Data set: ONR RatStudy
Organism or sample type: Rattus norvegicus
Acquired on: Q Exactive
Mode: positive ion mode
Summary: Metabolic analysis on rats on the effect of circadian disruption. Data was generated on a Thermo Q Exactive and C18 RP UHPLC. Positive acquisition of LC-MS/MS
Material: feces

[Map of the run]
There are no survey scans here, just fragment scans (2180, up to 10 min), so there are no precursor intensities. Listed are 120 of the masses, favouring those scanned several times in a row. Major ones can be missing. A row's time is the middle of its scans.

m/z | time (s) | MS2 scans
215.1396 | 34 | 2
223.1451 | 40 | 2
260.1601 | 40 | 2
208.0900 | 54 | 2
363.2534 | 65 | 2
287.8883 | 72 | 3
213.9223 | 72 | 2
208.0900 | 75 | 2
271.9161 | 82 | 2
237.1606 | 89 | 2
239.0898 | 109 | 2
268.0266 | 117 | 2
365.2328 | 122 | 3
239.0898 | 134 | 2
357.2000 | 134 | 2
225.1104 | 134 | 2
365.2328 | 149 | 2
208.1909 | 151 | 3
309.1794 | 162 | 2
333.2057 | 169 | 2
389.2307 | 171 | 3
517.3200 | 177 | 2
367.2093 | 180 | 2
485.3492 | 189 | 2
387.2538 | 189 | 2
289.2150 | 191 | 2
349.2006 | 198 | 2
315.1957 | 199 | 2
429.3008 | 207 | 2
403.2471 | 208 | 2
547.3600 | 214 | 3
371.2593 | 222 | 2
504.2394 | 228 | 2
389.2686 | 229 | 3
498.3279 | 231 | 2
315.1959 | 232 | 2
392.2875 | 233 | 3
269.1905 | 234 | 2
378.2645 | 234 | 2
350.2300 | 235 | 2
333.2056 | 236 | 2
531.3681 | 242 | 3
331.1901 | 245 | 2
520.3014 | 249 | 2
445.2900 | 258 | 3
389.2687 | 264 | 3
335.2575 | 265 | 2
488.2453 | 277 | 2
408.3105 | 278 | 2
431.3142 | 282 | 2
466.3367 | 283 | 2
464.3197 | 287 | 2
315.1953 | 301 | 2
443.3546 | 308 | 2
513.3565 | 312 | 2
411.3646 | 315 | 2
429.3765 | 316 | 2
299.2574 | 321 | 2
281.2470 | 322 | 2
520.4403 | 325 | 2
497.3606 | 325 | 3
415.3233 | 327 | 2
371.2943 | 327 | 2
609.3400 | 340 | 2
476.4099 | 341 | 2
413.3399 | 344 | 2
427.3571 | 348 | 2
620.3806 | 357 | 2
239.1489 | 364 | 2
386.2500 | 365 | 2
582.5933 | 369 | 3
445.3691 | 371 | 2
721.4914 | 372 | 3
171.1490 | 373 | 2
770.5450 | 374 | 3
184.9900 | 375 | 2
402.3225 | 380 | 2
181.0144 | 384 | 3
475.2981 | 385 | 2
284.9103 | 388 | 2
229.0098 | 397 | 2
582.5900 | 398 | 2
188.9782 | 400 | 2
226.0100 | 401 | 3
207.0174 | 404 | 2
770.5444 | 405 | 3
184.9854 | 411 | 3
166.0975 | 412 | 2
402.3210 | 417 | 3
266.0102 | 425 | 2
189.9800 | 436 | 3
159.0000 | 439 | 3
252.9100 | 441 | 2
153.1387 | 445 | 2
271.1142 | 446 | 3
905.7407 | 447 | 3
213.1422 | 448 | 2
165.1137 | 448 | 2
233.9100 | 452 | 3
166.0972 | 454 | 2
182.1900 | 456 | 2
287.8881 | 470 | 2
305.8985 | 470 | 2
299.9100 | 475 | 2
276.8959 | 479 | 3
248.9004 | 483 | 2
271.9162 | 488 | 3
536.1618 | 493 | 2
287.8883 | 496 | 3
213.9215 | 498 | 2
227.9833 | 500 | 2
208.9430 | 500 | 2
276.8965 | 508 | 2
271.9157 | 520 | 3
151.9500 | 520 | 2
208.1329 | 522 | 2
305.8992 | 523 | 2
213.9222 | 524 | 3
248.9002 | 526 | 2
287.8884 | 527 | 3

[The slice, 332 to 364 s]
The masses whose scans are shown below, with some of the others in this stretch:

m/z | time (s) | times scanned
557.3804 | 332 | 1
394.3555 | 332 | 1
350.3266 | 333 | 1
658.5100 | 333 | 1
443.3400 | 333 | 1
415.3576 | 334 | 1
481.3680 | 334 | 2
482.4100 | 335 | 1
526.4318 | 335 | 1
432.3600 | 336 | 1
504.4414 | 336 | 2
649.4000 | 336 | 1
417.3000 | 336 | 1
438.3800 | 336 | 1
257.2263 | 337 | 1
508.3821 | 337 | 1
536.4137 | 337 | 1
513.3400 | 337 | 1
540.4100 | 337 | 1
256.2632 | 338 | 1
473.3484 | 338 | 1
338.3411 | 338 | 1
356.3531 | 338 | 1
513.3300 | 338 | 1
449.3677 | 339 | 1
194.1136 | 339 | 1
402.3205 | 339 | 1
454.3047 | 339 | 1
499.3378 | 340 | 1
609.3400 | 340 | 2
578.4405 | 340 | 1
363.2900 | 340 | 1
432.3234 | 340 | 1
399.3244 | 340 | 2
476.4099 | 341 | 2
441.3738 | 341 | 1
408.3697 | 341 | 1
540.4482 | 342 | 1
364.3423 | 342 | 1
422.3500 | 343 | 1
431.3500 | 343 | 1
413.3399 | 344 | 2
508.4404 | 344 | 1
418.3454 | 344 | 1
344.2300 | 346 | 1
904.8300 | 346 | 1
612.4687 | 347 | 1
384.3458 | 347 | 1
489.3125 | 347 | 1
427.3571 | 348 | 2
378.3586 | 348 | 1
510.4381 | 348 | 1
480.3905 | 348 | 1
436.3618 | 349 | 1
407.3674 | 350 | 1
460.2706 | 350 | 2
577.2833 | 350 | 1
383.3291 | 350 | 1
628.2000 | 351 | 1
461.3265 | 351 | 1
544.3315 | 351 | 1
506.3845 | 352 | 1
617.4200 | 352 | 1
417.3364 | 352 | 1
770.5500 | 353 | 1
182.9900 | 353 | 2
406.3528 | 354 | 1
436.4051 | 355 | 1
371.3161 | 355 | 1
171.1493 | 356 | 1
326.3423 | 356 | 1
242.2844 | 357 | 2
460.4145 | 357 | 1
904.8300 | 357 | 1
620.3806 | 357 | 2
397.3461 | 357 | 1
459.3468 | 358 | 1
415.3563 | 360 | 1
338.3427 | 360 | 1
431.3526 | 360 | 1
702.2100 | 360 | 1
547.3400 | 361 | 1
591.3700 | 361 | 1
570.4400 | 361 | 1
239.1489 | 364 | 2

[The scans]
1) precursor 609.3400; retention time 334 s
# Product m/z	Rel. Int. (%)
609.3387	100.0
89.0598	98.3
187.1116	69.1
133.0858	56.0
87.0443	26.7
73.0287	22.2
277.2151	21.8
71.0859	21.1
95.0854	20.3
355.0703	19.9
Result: [M+Na]+ of C34H50O8, probably Cc1cc(CCC(=O)OCCOCCOCCOC(=O)CCc2cc(C)c(O)c(C(C)(C)C)c2)cc(C(C)(C)C)c1O. Likely class: Benzene and substituted derivatives. This ion alone may not settle the call.
Annotated peaks: 71.0859: C5H11+; 73.0287: C3H5O2+; 87.0443: C4H7O2+; 95.0854: C7H11+; 187.1116: C13H15O+; 609.3387: C34H50NaO8+ precursor

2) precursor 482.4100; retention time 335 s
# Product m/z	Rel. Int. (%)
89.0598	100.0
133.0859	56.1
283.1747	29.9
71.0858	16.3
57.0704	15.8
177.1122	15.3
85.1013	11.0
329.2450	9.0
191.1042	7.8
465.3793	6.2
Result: Likely formula C25H52O7 ([M+NH4]+, ion C25H56NO7+). Likely class: Organooxygen compounds.
Annotated peaks: 57.0704: C4H9+; 71.0858: C5H11+; 85.1013: C6H13+; 283.1747: C12H27O7+; 465.3793: C25H53O7+
Possible structures for C25H52O7 [M+NH4]+ (probability): CCCCCCCCCCCCCOCCOCCOCCOCCOCCOCCO, p=0.28; CCCCCCCCCCCC(C)OCCOCCOCCOCCOCCOCCO (in silico), p=0.06; other, p=0.66

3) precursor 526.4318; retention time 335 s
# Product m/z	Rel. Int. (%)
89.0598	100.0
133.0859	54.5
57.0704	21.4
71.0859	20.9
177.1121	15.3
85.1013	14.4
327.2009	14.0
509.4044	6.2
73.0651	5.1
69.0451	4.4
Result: Tentatively CCCCCCCCCCCCCOCCOCCOCCOCCOCCOCCOCCO or a related isomer (C27H56O8, [M+NH4]+). Likely class: Organooxygen compounds.
Annotated peaks: 57.0704: C4H9+; 71.0859: C5H11+; 73.0651: C4H9O+; 85.1013: C6H13+; 327.2009: C14H31O8+; 509.4044: C27H57O8+

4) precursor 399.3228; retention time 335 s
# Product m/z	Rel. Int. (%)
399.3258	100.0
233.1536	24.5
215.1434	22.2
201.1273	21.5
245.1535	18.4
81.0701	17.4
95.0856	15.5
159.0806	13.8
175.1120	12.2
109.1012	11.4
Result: Tentative composition C27H43O2+.
Annotated peaks: 81.0701: C6H9+; 95.0856: C7H11+; 109.1012: C8H13+; 159.0806: C11H11O+; 175.1120: C12H15O+; 201.1273: C14H17O+; 215.1434: C15H19O+; 233.1536: C15H21O2+; 245.1535: C16H21O2+; 399.3258: C27H43O2+ precursor
Possible structures for C27H42O2 [M+H]+ (probability): CC(C)CCCC(C)C1CCC2C3=C(CCC21C)C1(C)CCC(O)CC1=CC3=O, p=0.20; other, p=0.80

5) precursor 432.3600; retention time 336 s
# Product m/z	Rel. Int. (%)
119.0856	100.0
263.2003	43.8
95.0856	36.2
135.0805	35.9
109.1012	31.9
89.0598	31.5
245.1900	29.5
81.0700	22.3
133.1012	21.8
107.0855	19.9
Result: Low-mass fragments fit 133.1012 C10H13+, 119.0856 C9H11+, 109.1012 C8H13+, 107.0855 C8H11+, 95.0856 C7H11+, 89.0598 C4H9O2+, 81.0700 C6H9+.

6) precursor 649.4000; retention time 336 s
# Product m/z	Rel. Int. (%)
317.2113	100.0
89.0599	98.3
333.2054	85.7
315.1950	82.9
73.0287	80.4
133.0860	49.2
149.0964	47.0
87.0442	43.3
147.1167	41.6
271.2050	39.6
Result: Low-mass fragments fit 147.1167 C11H15+, 89.0599 C4H9O2+, 87.0442 C4H7O2+, 73.0287 C3H5O2+.

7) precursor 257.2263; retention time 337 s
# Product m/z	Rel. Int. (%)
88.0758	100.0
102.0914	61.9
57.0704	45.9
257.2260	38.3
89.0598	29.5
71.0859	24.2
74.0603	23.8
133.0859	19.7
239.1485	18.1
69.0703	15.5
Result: Composition C19H29+; not identified further. This scan alone may not settle the call.

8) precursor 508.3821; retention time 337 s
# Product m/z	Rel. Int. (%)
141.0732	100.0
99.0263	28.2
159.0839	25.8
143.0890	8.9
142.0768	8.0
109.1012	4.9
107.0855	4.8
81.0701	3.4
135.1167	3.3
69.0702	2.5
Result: Tentative formulas, best first: C30H54NO3S+ 0.26.

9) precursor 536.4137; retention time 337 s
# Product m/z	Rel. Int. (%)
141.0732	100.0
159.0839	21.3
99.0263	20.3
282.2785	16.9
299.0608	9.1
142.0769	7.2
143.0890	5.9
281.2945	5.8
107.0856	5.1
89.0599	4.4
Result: Tentative formulas, best first: C32H58NO3S+ 0.61. Under C32H58NO3S+: fragments: 282.2785 C18H36NO+, 159.0839 C8H15OS+, 143.0890 C8H15S+, 141.0732 C8H13S+, 107.0856 C8H11+, 99.0263 C5H7S+.

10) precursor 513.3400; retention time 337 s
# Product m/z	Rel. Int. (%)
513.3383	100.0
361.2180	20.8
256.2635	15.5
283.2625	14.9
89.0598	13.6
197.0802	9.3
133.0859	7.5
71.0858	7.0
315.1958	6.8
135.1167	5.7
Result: Low-mass fragments fit 135.1167 C10H15+, 89.0598 C4H9O2+, 71.0858 C5H11+.

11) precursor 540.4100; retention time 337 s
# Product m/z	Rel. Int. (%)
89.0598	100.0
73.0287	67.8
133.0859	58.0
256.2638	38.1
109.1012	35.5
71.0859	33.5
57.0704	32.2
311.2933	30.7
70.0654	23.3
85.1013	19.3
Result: Tentative composition C27H58NO9+.
Annotated peaks: 57.0704: C4H9+; 71.0859: C5H11+; 73.0287: C3H5O2+; 85.1013: C6H13+; 89.0598: C4H9O2+; 109.1012: C8H13+; 133.0859: C6H13O3+; 256.2638: C16H34NO+

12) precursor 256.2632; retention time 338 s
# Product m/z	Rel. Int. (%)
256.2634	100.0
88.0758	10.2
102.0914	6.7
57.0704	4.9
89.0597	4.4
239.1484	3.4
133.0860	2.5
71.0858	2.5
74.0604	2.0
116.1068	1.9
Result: Likely Palmitamide, CCCCCCCCCCCCCCCC(N)=O or a close isomer (C16H33NO, [M+H]+). Likely class: Fatty Acyls.
Annotated peaks: 57.0704: C4H9+; 71.0858: C5H11+; 74.0604: C3H8NO+; 88.0758: C4H10NO+; 102.0914: C5H12NO+; 116.1068: C6H14NO+; 256.2634: C16H34NO+ precursor

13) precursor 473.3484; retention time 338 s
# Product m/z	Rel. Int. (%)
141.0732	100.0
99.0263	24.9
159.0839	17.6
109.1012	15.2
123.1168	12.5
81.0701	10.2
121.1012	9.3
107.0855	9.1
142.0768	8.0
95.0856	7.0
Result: Tentative formulas, best first: C27H53O2S2+ 0.11. Low-mass fragments fit 123.1168 C9H15+, 121.1012 C9H13+, 109.1012 C8H13+, 107.0855 C8H11+, 95.0856 C7H11+, 81.0701 C6H9+.

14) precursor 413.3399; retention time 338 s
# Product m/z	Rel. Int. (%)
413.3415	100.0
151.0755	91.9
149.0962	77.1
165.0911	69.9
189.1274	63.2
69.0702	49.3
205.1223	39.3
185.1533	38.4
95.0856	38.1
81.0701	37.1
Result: Tentative composition C28H45O2+. This scan alone may not settle the call.
Annotated peaks: 69.0702: C5H9+; 81.0701: C6H9+; 95.0856: C7H11+; 149.0962: C10H13O+; 151.0755: C9H11O2+; 165.0911: C10H13O2+; 185.1533: C11H21O2+; 189.1274: C13H17O+; 205.1223: C13H17O2+; 413.3415: C28H45O2+ precursor

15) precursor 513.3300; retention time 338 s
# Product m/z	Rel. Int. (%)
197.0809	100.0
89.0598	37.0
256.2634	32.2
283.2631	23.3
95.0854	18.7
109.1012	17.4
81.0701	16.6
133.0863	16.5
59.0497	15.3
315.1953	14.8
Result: Low-mass fragments fit 109.1012 C8H13+, 95.0854 C7H11+, 89.0598 C4H9O2+, 81.0701 C6H9+, 59.0497 C3H7O+.

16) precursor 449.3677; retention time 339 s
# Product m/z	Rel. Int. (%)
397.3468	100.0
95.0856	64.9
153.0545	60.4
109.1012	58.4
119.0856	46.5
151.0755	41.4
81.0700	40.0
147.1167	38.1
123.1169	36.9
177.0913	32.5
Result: Low-mass fragments fit 147.1167 C11H15+, 123.1169 C9H15+, 119.0856 C9H11+, 109.1012 C8H13+, 95.0856 C7H11+, 81.0700 C6H9+.

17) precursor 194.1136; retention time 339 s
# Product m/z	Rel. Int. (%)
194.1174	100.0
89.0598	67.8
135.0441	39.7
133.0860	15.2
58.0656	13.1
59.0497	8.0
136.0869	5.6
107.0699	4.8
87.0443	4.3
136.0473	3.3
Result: Low-mass fragments fit 107.0699 C4H11O3+, 89.0598 C4H9O2+, 87.0443 C4H7O2+, 59.0497 C3H7O+, 58.0656 C3H8N+.

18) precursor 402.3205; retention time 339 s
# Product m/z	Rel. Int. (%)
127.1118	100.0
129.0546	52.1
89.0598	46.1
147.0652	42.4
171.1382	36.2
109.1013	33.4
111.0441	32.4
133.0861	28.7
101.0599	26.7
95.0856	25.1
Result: Tentative composition C22H44NO5+.
Annotated peaks: 95.0856: C7H11+; 101.0599: C5H9O2+; 109.1013: C8H13+; 111.0441: C6H7O2+; 127.1118: C8H15O+; 129.0546: C6H9O3+; 147.0652: C6H11O4+; 171.1382: C10H19O2+

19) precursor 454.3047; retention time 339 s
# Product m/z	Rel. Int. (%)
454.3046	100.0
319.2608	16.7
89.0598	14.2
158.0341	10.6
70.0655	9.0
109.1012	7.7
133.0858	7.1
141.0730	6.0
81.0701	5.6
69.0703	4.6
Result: Low-mass fragments fit 109.1012 C8H13+, 89.0598 C4H9O2+, 81.0701 C6H9+, 70.0655 C4H8N+, 69.0703 C5H9+.

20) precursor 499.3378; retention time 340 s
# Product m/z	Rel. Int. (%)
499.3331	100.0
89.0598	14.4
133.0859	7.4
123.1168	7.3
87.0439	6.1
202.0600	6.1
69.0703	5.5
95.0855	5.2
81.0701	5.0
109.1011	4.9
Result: Tentative formulas, best first: C26H47N2O7+ 0.14. Low-mass fragments fit 123.1168 C9H15+, 109.1011 C8H13+, 95.0855 C7H11+, 89.0598 C4H9O2+, 87.0439 C4H7O2+, 81.0701 C6H9+, 69.0703 C5H9+.

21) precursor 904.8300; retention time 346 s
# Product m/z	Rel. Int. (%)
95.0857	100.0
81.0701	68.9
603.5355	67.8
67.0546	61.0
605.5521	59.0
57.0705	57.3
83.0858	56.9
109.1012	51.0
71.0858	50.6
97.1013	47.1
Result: triacylglycerol; TG 54:2; C57H106O6; [M+NH4]+.
Annotated peaks: 57.0705: C4H9+; 67.0546: C5H7+; 71.0858: C5H11+; 81.0701: C6H9+; 83.0858: C6H11+; 95.0857: C7H11+; 97.1013: C7H13+; 109.1012: C8H13+; 603.5355: C39H71O4+; 605.5521: C39H73O4+

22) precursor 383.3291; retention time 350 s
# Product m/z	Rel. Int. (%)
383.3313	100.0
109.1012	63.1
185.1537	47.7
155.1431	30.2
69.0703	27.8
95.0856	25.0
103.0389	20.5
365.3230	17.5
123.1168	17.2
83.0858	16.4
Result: Composition C27H43O+; not identified further. Likely class: Steroids and steroid derivatives. This scan alone may not settle the call.
Annotated peaks: 69.0703: C5H9+; 83.0858: C6H11+; 95.0856: C7H11+; 109.1012: C8H13+; 123.1168: C9H15+; 155.1431: C10H19O+; 365.3230: C27H41+; 383.3313: C27H43O+ precursor
Possible structures (probability): alfacalcidol, C=C1C(=CC=C2CCCC3(C)C2CCC3C(C)CCCC(C)C)CC(O)CC1O as [M+H-H2O]+, p=0.09; 20,22-dihydroxycholesterol, CC(C)CCC(O)C(C)(O)C1CCC2C3CC=C4CC(O)CCC4(C)C3CCC21C as [M+H-2H2O]+, p=0.06; cholestan-6-oxo-3,5-diol (LMST01010126), CC(C)CCCC(C)C1CCC2C3CC(=O)C4(O)CC(O)CCC4(C)C3CCC12C as [M+H-2H2O]+, p=0.04; CC(C)CCCC(C)C1CCC2C3C(CCC12C)C1(C)CCC(O)CC1=CC3(O)O as [M+H-2H2O]+, p=0.04; 25-Dehydrovitamin D3, C=C(C)CCCC(C)C1CCC2C(=CC=C3CC(O)CCC3=C)CCCC21C as [M+H]+, p=0.03; other, p=0.74

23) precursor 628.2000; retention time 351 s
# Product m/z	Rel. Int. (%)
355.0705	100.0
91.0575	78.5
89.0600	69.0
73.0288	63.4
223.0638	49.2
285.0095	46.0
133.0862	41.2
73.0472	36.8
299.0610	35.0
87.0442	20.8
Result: Reads as siloxane background ion. This scan alone may not settle the call.

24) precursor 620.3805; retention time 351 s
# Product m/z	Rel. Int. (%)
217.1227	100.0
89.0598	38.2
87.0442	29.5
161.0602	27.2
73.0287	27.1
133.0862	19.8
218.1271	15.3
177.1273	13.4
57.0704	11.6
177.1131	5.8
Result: Low-mass fragments fit 89.0598 C4H9O2+, 87.0442 C4H7O2+, 73.0287 C3H5O2+, 57.0704 C4H9+.

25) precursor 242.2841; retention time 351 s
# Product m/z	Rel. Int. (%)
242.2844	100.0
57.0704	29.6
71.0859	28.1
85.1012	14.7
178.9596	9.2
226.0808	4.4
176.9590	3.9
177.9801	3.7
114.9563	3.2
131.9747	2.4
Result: Composition C16H36N+; not identified further. Likely class: Organonitrogen compounds.
Annotated peaks: 57.0704: C4H9+; 71.0859: C5H11+; 85.1012: C6H13+; 242.2844: C16H36N+ precursor

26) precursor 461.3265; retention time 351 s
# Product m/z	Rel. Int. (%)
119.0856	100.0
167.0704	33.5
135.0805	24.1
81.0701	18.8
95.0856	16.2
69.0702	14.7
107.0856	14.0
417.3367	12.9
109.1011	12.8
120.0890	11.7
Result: Composition C28H45O5+; not identified further. This scan alone may not settle the call.
Annotated peaks: 69.0702: C5H9+; 81.0701: C6H9+; 95.0856: C7H11+; 107.0856: C8H11+; 109.1011: C8H13+; 119.0856: C9H11+; 135.0805: C9H11O+; 167.0704: C9H11O3+; 417.3367: C27H45O3+

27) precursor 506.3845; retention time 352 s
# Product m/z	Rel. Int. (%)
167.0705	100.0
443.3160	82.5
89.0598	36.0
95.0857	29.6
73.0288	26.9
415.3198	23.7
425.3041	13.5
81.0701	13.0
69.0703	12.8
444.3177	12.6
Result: Tentative composition C30H52NO5+.
Annotated peaks: 69.0703: C5H9+; 73.0288: C3H5O2+; 81.0701: C6H9+; 95.0857: C7H11+; 167.0705: C9H11O3+; 415.3198: C27H43O3+; 425.3041: C28H41O3+; 443.3160: C28H43O4+

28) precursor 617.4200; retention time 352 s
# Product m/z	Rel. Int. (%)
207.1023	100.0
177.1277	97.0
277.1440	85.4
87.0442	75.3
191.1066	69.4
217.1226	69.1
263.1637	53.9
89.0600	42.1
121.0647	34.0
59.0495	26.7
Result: Tentative formulas, best first: C40H57O5+ 0.32; C33H62O8P+ 0.15. Low-mass fragments fit 89.0600 C4H9O2+, 87.0442 C4H7O2+, 59.0495 C3H7O+.

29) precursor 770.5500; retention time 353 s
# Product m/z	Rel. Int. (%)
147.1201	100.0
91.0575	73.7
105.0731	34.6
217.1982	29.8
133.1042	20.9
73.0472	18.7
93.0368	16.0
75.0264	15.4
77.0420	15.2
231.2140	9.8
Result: No annotation.

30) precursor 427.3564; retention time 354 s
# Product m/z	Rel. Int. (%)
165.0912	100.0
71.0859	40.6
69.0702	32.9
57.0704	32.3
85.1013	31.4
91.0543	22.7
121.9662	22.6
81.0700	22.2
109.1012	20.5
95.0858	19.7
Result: Tentative composition C29H47O2+.
Annotated peaks: 57.0704: C4H9+; 69.0702: C5H9+; 71.0859: C5H11+; 81.0700: C6H9+; 85.1013: C6H13+; 91.0543: C7H7+; 95.0858: C7H11+; 109.1012: C8H13+; 165.0912: C10H13O2+

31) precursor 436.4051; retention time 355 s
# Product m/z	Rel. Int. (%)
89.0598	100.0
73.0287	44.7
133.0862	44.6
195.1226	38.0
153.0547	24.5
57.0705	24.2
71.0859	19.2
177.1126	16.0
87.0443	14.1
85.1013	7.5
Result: Low-mass fragments fit 89.0598 C4H9O2+, 87.0443 C4H7O2+, 85.1013 C6H13+, 73.0287 C3H5O2+, 71.0859 C5H11+, 57.0705 C4H9+.

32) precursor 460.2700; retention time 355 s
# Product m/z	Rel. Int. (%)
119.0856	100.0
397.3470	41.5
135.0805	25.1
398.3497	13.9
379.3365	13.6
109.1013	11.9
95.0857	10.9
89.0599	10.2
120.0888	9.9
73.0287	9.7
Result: Tentative composition C27H34N5O2+. This scan alone may not settle the call.
Annotated peaks: 73.0287: C3H5O2+; 95.0857: C7H11+; 109.1013: C8H13+; 119.0856: C9H11+; 135.0805: C9H11O+

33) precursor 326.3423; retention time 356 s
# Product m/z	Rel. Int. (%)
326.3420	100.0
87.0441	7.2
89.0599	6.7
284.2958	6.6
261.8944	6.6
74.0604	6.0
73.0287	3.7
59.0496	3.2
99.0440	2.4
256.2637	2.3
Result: Composition C21H44NO+; not identified further. This scan alone may not settle the call.

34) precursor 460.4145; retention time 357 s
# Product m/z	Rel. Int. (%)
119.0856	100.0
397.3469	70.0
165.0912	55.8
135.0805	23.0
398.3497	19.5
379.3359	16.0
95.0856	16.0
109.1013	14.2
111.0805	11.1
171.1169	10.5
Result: Likely formula C30H50O2 ([M+NH4]+, ion C30H54NO2+).
Annotated peaks: 95.0856: C7H11+; 109.1013: C8H13+; 111.0805: C7H11O+; 119.0856: C9H11+; 135.0805: C9H11O+; 165.0912: C10H13O2+; 171.1169: C13H15+; 379.3359: C28H43+; 397.3469: C28H45O+

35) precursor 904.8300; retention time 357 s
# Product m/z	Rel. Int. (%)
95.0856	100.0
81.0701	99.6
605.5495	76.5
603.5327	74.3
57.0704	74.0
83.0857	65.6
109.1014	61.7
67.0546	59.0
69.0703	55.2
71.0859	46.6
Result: Lipid: TG 54:2 (C57H106O6, [M+NH4]+).
Annotated peaks: 57.0704: C4H9+; 67.0546: C5H7+; 69.0703: C5H9+; 71.0859: C5H11+; 81.0701: C6H9+; 83.0857: C6H11+; 95.0856: C7H11+; 109.1014: C8H13+; 603.5327: C39H71O4+; 605.5495: C39H73O4+

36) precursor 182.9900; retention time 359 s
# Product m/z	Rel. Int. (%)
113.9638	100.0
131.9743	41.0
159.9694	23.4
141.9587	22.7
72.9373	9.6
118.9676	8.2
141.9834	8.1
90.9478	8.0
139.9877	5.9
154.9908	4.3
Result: Reads as inorganic or metal-containing ion.

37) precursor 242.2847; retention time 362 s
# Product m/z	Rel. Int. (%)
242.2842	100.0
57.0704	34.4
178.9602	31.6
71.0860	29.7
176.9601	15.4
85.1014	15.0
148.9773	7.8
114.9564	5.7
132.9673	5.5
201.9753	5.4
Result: Composition C16H36N+; not identified further.

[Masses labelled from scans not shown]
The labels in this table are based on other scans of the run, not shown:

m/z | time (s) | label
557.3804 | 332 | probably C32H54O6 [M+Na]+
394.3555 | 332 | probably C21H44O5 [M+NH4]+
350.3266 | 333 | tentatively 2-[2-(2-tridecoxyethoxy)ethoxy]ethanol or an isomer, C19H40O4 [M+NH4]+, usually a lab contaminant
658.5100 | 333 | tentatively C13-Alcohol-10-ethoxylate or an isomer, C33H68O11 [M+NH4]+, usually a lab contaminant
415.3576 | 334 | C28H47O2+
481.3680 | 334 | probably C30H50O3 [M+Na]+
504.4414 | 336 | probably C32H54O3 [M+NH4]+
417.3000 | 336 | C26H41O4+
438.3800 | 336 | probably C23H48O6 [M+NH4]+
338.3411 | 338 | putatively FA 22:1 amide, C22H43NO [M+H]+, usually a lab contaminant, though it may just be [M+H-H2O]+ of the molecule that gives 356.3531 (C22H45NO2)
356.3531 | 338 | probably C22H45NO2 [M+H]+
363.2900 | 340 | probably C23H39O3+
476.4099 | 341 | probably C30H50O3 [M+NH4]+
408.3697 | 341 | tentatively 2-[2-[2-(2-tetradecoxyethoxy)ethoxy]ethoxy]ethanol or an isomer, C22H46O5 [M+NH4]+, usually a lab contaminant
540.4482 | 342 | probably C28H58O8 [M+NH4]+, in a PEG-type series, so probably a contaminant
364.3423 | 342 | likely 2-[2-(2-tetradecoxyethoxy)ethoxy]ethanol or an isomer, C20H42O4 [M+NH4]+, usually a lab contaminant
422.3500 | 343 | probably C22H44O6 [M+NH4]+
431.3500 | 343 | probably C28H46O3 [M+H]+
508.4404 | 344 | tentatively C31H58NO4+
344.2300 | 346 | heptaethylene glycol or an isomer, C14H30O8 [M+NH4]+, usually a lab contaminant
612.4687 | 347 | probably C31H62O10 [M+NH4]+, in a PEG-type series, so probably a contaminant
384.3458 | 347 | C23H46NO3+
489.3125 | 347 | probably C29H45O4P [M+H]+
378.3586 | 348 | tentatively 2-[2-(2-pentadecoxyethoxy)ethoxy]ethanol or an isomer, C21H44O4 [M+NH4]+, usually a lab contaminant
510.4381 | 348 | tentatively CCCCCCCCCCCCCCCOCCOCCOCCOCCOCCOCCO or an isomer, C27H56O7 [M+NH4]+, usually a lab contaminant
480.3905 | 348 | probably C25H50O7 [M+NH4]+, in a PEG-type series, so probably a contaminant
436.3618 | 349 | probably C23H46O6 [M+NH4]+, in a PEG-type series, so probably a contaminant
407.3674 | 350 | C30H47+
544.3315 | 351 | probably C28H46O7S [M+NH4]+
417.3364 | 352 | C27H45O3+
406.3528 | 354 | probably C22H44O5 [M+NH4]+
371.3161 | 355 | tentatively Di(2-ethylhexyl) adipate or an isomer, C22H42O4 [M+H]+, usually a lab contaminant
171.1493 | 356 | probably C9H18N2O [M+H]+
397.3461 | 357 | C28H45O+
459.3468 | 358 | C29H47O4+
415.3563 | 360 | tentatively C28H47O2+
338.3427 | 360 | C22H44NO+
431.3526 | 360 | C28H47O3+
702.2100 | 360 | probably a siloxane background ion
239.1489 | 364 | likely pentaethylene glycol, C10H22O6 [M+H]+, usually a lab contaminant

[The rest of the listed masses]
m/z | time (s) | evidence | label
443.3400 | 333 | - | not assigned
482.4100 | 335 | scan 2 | probably C25H52O7 [M+NH4]+
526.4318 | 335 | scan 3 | tentatively CCCCCCCCCCCCCOCCOCCOCCOCCOCCOCCOCCO or an isomer, C27H56O8 [M+NH4]+, usually a lab contaminant
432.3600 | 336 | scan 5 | not assigned
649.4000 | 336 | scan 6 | not assigned
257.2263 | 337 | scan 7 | probably C19H29+
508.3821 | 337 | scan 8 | not assigned
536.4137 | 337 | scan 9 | not assigned
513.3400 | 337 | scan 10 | not assigned
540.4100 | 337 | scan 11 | tentatively C27H58NO9+
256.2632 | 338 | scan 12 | likely Palmitamide or an isomer, C16H33NO [M+H]+, usually a lab contaminant
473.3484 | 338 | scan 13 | not assigned
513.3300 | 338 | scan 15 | not assigned
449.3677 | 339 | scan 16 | not assigned
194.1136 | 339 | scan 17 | not assigned
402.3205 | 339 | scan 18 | tentatively C22H44NO5+
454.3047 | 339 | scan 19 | not assigned
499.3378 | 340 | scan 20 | not assigned
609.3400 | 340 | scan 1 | likely Cc1cc(CCC(=O)OCCOCCOCCOC(=O)CCc2cc(C)c(O)c(C(C)(C)C)c2)cc(C(C)(C)C)c1O, C34H50O8 [M+Na]+, usually a lab contaminant
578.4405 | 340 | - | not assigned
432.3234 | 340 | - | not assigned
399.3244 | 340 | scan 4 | tentatively C27H43O2+
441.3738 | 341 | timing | probably [M+H-H2O]+ of the molecule that gives 476.4099 (C30H50O3)
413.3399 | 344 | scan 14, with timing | probably [M+H-H2O]+ of the molecule that gives 431.3500 (C28H46O3)
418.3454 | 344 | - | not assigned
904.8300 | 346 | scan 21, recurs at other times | TG 54:2, C57H106O6 [M+NH4]+ (perhaps background, or a peak's tail)
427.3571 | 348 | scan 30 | tentatively C29H47O2+
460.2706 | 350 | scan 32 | tentatively C27H34N5O2+
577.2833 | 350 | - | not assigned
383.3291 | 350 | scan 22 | probably C27H43O+
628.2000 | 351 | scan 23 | probably a siloxane background ion
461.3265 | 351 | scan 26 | probably C28H45O5+
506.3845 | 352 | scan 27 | tentatively C30H52NO5+
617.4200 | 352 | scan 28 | not assigned
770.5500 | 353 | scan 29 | not assigned
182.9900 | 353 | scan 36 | probably an inorganic or metal-containing ion
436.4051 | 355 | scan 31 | not assigned
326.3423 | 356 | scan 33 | probably C21H44NO+
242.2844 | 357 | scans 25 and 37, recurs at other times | C16H36N+ (perhaps background, or a peak's tail)
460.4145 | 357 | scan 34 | probably C30H50O2 [M+NH4]+
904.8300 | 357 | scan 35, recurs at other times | TG 54:2, C57H106O6 [M+NH4]+ (perhaps background, or a peak's tail)
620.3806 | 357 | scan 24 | not assigned
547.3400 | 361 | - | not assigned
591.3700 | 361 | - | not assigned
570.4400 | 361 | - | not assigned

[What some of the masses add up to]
- At 341 s, 2 masses probably come from one molecule, C30H50O3: 476.4099 [M+NH4]+ and 441.3738 [M+H-H2O]+.
- At 343 s, 2 masses probably come from one molecule, C28H46O3: 431.3500 [M+H]+ and 413.3399 [M+H-H2O]+.